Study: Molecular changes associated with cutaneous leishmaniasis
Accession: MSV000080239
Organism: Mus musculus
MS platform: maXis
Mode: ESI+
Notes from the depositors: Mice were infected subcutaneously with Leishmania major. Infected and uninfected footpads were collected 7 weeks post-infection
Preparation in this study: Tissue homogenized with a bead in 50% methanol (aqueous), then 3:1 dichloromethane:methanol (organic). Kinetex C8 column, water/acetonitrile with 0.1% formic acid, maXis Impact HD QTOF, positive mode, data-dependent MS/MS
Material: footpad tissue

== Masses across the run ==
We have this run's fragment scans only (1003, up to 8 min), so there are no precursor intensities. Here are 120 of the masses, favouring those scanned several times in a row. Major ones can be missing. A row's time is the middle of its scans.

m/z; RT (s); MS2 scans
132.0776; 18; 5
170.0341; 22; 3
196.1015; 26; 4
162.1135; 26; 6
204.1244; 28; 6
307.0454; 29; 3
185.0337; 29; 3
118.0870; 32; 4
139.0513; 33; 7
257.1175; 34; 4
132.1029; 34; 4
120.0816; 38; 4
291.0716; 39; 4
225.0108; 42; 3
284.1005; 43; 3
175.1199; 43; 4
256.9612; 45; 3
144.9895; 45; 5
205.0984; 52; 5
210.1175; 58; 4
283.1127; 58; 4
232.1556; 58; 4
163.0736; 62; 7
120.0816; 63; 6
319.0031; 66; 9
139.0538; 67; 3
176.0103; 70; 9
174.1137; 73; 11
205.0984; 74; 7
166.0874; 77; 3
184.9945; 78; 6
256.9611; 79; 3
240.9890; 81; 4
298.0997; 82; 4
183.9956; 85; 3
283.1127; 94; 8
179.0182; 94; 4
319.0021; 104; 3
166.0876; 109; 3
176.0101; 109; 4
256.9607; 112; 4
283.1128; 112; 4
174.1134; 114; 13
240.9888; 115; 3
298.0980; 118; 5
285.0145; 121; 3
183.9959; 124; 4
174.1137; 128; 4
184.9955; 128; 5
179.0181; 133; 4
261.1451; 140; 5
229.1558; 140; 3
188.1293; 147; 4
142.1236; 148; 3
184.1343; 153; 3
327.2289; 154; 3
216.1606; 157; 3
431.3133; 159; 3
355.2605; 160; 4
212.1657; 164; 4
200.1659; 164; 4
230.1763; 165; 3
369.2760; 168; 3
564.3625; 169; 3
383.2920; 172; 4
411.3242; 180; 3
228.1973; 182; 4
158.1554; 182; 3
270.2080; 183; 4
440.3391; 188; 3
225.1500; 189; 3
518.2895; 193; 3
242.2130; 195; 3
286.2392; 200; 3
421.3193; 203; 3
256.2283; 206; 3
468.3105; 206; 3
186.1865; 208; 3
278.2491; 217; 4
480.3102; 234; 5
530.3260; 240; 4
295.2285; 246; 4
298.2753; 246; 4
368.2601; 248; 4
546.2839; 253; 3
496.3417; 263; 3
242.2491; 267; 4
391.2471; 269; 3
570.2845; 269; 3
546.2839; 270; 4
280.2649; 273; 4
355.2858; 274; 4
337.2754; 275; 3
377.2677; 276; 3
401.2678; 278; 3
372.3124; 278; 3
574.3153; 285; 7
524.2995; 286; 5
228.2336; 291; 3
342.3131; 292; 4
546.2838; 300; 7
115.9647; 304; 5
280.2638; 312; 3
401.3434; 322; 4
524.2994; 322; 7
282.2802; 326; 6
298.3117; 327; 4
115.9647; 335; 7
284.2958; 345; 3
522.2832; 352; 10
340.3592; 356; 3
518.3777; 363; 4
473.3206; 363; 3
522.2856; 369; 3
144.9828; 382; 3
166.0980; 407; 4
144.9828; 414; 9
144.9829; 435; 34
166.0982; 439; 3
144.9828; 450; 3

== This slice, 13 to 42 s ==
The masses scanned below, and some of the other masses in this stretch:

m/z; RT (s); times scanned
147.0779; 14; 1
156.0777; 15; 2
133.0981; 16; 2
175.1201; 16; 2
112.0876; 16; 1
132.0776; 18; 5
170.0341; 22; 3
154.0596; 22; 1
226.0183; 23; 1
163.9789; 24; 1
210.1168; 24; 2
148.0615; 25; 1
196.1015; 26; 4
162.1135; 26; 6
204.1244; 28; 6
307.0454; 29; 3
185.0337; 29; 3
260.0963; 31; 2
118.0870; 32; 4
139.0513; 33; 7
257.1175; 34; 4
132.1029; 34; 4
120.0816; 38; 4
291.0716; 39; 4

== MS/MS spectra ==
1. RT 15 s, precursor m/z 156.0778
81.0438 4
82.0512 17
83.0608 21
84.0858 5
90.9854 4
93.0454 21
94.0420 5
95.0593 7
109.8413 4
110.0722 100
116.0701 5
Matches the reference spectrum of histidine. Formula C6H9N3O2, ion [M+H]+, structure NC(Cc1cnc[nH]1)C(=O)O.
Peak formulas, by exact mass:
  83.0608: C4H7N2+ (*Cc1cnc[nH]1)
  93.0454: C5H5N2+ loss of CH5NO2
  95.0593: C5H7N2+ loss of CH3NO2
  110.0722: C5H8N3+ histidine immonium

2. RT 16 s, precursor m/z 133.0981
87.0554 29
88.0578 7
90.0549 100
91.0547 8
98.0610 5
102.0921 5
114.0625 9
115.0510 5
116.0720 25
C5H13N2O2+; most likely C5H12N2O2 as [M+H]+. No structure assigned. Class: Carboxylic acids and derivatives.
Possible structures for C5H12N2O2 [M+H]+ (probability):
  2-(1-aminoethylamino)propanoic acid, CC(N)NC(C)C(=O)O (48%)
  2-aminoethyl (2S)-2-aminopropanoate, CC(N)C(=O)OCCN (4%)
  2-aminoethyl 2-(methylamino)acetate, CNCC(=O)OCCN (3%)
  something else (45%)
Peak formulas, by exact mass:
  87.0554: C3H7N2O+ loss of C2H6O
  90.0549: C3H8NO2+ loss of C2H5N
  98.0610: C5H8NO+ loss of H2O + NH3
  116.0720: C5H10NO2+ loss of NH3

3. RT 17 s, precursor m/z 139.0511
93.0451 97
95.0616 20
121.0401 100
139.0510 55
Level 2: Urocanic acid | C6H6N2O2 | [M+H]+ | O=C(O)C=Cc1c[nH]cn1.
Peak formulas, by exact mass:
  93.0451: C5H5N2+ loss of CH2O2
  95.0616: C5H7N2+ loss of CO2
  121.0401: C6H5N2O+ loss of H2O
  139.0510: C6H7N2O2+ precursor

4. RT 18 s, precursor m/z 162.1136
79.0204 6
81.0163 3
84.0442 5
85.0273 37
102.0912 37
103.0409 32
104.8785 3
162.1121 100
Ion formula C7H16NO3+; adduct and structure open.
Peak formulas, by exact mass:
  84.0442: C4H6NO+
  85.0273: C4H5O2+
  102.0912: C5H12NO+ loss of C2H4O2
  103.0409: C4H7O3+ loss of C3H9N
  162.1121: C7H16NO3+ precursor

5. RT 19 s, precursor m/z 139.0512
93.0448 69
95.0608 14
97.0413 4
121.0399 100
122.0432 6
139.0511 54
Putatively Urocanic acid (C6H6N2O2, [M+H]+): O=C(O)C=Cc1c[nH]cn1. Belongs to Azoles.
Peak formulas, by exact mass:
  93.0448: C5H5N2+ loss of CH2O2
  95.0608: C5H7N2+ loss of CO2
  97.0413: C4H5N2O+ loss of C2H2O
  121.0399: C6H5N2O+ loss of H2O
  139.0511: C6H7N2O2+ precursor

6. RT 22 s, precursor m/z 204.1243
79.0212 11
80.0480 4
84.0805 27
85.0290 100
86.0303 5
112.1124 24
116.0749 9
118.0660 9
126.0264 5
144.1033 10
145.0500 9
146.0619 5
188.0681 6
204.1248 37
Ion formula C9H18NO4+; adduct and structure open.
Peak formulas, by exact mass:
  80.0480: C5H6N+
  84.0805: C5H10N+
  85.0290: C4H5O2+
  112.1124: C7H14N+ loss of C2H4O4
  118.0660: C8H8N+
  144.1033: C7H14NO2+ loss of C2H4O2
  145.0500: C6H9O4+ loss of C3H9N
  204.1248: C9H18NO4+ precursor

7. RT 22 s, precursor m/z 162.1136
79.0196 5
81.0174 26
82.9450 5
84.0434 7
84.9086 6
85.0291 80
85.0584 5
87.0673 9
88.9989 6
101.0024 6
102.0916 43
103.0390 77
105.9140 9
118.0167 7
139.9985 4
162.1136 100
Ion formula C7H16NO3+; adduct and structure open. Class: Organonitrogen compounds.
Peak formulas, by exact mass:
  79.0196: C5H3O+
  84.0434: C4H6NO+
  85.0291: C4H5O2+
  102.0916: C5H12NO+ loss of C2H4O2
  103.0390: C4H7O3+ loss of C3H9N
  162.1136: C7H16NO3+ precursor

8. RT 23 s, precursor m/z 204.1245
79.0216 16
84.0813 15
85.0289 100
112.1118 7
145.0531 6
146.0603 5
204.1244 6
Ion formula C9H18NO4+; adduct and structure open.
Peak formulas, by exact mass:
  84.0813: C5H10N+
  85.0289: C4H5O2+
  112.1118: C7H14N+ loss of C2H4O4
  204.1244: C9H18NO4+ precursor

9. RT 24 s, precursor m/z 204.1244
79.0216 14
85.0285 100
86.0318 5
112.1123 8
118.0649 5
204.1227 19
Ion formula C9H18NO4+; adduct and structure open.
Peak formulas, by exact mass:
  85.0285: C4H5O2+
  112.1123: C7H14N+ loss of C2H4O4
  118.0649: C8H8N+
  204.1227: C9H18NO4+ precursor

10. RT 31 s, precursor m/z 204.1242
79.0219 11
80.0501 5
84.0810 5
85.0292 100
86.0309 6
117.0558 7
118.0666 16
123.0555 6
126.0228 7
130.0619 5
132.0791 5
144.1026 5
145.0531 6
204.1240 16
Ion formula C9H18NO4+; adduct and structure open.
Peak formulas, by exact mass:
  80.0501: C5H6N+
  84.0810: C5H10N+
  85.0292: C4H5O2+
  117.0558: C5H9O3+ loss of C4H9NO
  118.0666: C8H8N+
  144.1026: C7H14NO2+ loss of C2H4O2
  204.1240: C9H18NO4+ precursor

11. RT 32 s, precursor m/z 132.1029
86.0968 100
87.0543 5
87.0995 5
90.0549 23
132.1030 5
C6H14NO2+; most likely C6H13NO2 as [M+H]+. No structure assigned. Class: Carboxylic acids and derivatives.
Possible structures for C6H13NO2 [M+H]+ (probability):
  Leucine, CC(C)CC(N)C(=O)O (43%)
  Isoleucine, CCC(C)C(N)C(=O)O (6%)
  something else (51%)
Peak formulas, by exact mass:
  86.0968: C5H12N+ loss of CH2O2
  90.0549: C3H8NO2+ loss of C3H6
  132.1030: C6H14NO2+ precursor

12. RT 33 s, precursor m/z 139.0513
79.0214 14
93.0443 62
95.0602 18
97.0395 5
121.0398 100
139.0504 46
Level 2: Urocanic acid | C6H6N2O2 | [M+H]+ | O=C(O)C=Cc1c[nH]cn1.
Peak formulas, by exact mass:
  93.0443: C5H5N2+ loss of CH2O2
  95.0602: C5H7N2+ loss of CO2
  97.0395: C4H5N2O+ loss of C2H2O
  121.0398: C6H5N2O+ loss of H2O
  139.0504: C6H7N2O2+ precursor

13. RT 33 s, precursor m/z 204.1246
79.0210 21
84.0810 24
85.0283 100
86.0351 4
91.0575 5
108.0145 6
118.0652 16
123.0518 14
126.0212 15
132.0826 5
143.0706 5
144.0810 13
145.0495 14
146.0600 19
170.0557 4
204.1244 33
Ion formula C9H18NO4+; adduct and structure open.
Peak formulas, by exact mass:
  84.0810: C5H10N+
  85.0283: C4H5O2+
  118.0652: C8H8N+
  132.0826: C9H10N+
  143.0706: C7H11O3+ loss of C2H7NO
  145.0495: C6H9O4+ loss of C3H9N
  204.1244: C9H18NO4+ precursor

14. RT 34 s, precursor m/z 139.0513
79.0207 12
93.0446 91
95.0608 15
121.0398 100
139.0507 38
C6H6N2O2, seen as [M+H]+. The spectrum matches Urocanic acid, O=C(O)C=Cc1c[nH]cn1 (MSI level 2).
Peak formulas, by exact mass:
  93.0446: C5H5N2+ loss of CH2O2
  95.0608: C5H7N2+ loss of CO2
  121.0398: C6H5N2O+ loss of H2O
  139.0507: C6H7N2O2+ precursor

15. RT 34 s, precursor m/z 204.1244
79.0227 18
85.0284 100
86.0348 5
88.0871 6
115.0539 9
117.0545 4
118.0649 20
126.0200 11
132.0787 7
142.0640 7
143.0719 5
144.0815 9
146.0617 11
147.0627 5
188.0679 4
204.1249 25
Ion formula C9H18NO4+; adduct and structure open.
Peak formulas, by exact mass:
  85.0284: C4H5O2+
  115.0539: C9H7+
  117.0545: C5H9O3+ loss of C4H9NO
  118.0649: C8H8N+
  143.0719: C7H11O3+ loss of C2H7NO
  204.1249: C9H18NO4+ precursor

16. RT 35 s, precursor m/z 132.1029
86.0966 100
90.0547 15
C6H14NO2+; most likely C6H13NO2 as [M+H]+. No structure assigned. Class: Carboxylic acids and derivatives.
Possible structures for C6H13NO2 [M+H]+ (probability):
  Leucine, CC(C)CC(N)C(=O)O (43%)
  Isoleucine, CCC(C)C(N)C(=O)O (6%)
  something else (51%)
Peak formulas, by exact mass:
  86.0966: C5H12N+ loss of CH2O2
  90.0547: C3H8NO2+ loss of C3H6

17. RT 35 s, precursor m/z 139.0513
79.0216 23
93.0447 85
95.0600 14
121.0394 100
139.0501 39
[M+H]+ of Urocanic acid (C6H6N2O2); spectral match. C(=O)(O)C=Cc1c[nH]cn1. Class: Organoheterocyclic compounds / Azoles.
Peak formulas, by exact mass:
  93.0447: C5H5N2+ loss of CH2O2
  95.0600: C5H7N2+ loss of CO2
  121.0394: C6H5N2O+ loss of H2O
  139.0501: C6H7N2O2+ precursor

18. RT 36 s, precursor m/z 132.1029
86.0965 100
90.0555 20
C6H14NO2+; most likely C6H13NO2 as [M+H]+. No structure assigned. Class: Carboxylic acids and derivatives.
Possible structures for C6H13NO2 [M+H]+ (probability):
  Leucine, CC(C)CC(N)C(=O)O (43%)
  Isoleucine, CCC(C)C(N)C(=O)O (6%)
  something else (51%)
Peak formulas, by exact mass:
  86.0965: C5H12N+ loss of CH2O2
  90.0555: C3H8NO2+ loss of C3H6

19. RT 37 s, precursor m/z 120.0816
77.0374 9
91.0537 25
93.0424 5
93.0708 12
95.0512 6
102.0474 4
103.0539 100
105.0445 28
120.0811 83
Ion formula C8H10N+; adduct and structure open.
Peak formulas, by exact mass:
  77.0374: C6H5+ loss of C2H5N
  91.0537: C7H7+ loss of CH3N
  93.0708: C7H9+ loss of HCN
  103.0539: C8H7+ loss of NH3
  120.0811: C8H10N+ precursor

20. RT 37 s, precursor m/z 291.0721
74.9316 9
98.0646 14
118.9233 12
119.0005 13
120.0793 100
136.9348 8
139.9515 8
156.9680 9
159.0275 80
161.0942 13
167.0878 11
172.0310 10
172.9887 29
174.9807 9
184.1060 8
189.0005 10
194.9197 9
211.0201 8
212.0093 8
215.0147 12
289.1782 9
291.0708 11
Ion formula C10H12N4NaO5+; adduct and structure open. This scan alone may not settle the call.

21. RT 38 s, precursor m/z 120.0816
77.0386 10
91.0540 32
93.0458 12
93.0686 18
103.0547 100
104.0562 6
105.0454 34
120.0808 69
Ion formula C8H10N+; adduct and structure open.
Peak formulas, by exact mass:
  77.0386: C6H5+ loss of C2H5N
  91.0540: C7H7+ loss of CH3N
  93.0686: C7H9+ loss of HCN
  103.0547: C8H7+ loss of NH3
  120.0808: C8H10N+ precursor

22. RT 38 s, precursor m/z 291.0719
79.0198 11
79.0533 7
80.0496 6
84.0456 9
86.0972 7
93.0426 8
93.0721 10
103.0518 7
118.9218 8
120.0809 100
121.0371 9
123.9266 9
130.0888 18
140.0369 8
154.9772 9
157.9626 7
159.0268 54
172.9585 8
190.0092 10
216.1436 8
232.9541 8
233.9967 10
Tentatively Inosine, O=c1nc[nH]c2c1ncn2C1OC(CO)C(O)C1O or a related isomer (C10H12N4O5, [M+Na]+). This scan alone may not settle the call.
Possible structures for C10H12N4O5 [M+Na]+ (probability):
  Inosine, O=c1nc[nH]c2c1ncn2C1OC(CO)C(O)C1O (48%)
  Allopurinol riboside, OCC1OC(n2ncc3c(O)ncnc32)C(O)C1O (4%)
  something else (48%)
Peak formulas, by exact mass:
  79.0198: C5H3O+
  80.0496: C5H6N+
  84.0456: C4H6NO+
  93.0426: C3H6N2Na+
  120.0809: C8H10N+

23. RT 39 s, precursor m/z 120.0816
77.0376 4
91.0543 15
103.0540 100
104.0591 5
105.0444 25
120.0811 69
Ion formula C8H10N+; adduct and structure open. This scan alone may not settle the call.
Peak formulas, by exact mass:
  77.0376: C6H5+ loss of C2H5N
  91.0543: C7H7+ loss of CH3N
  103.0540: C8H7+ loss of NH3
  120.0811: C8H10N+ precursor

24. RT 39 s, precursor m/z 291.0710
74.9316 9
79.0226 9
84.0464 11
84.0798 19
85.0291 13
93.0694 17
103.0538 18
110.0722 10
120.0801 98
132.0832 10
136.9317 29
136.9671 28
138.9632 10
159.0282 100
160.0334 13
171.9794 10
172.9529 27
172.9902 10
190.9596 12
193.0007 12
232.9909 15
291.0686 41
Tentatively Inosine, O=c1nc[nH]c2c1ncn2C1OC(CO)C(O)C1O or a related isomer (C10H12N4O5, [M+Na]+). This scan alone may not settle the call.
Possible structures for C10H12N4O5 [M+Na]+ (probability):
  Inosine, O=c1nc[nH]c2c1ncn2C1OC(CO)C(O)C1O (48%)
  Allopurinol riboside, OCC1OC(n2ncc3c(O)ncnc32)C(O)C1O (4%)
  something else (48%)
Peak formulas, by exact mass:
  84.0464: C4H6NO+
  84.0798: C5H10N+
  85.0291: C4H5O2+
  110.0722: C5H8N3+
  138.9632: C3NaO5+
  159.0282: C5H4N4NaO+
  291.0686: C10H12N4NaO5+ precursor

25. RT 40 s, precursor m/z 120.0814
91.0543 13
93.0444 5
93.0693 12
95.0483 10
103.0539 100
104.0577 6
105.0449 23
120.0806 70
Ion formula C8H10N+; adduct and structure open. This scan alone may not settle the call.
Peak formulas, by exact mass:
  91.0543: C7H7+ loss of CH3N
  93.0693: C7H9+ loss of HCN
  103.0539: C8H7+ loss of NH3
  120.0806: C8H10N+ precursor

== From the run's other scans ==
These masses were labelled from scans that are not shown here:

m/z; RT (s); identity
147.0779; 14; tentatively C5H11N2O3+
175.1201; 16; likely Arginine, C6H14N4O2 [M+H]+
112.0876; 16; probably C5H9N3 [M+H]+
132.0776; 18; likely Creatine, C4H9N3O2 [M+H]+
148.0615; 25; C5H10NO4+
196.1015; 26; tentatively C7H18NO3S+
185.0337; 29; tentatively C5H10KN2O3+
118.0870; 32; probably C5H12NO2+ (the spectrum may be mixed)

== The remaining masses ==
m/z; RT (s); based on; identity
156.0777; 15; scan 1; putatively histidine, C6H9N3O2 [M+H]+
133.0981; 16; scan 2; probably C5H12N2O2 [M+H]+
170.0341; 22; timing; probably [M+K]+ of the molecule that gives 132.0776 (likely Creatine)
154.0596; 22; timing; probably [M+Na]+ of the molecule that gives 132.0776 (likely Creatine)
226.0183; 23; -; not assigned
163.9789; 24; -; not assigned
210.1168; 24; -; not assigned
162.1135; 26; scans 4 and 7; C7H16NO3+
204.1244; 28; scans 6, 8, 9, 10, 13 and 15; C9H18NO4+
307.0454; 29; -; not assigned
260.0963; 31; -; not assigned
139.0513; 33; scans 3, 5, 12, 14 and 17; putatively Urocanic acid, C6H6N2O2 [M+H]+
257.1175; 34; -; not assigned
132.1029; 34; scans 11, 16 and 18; probably C6H13NO2 [M+H]+
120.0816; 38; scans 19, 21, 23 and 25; C8H10N+
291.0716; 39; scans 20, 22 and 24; tentatively Inosine or an isomer, C10H12N4O5 [M+Na]+

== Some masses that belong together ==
- At 18 s, 3 masses probably come from one molecule, likely Creatine (C4H9N3O2): 132.0776 [M+H]+, 154.0596 [M+Na]+ and 170.0341 [M+K]+.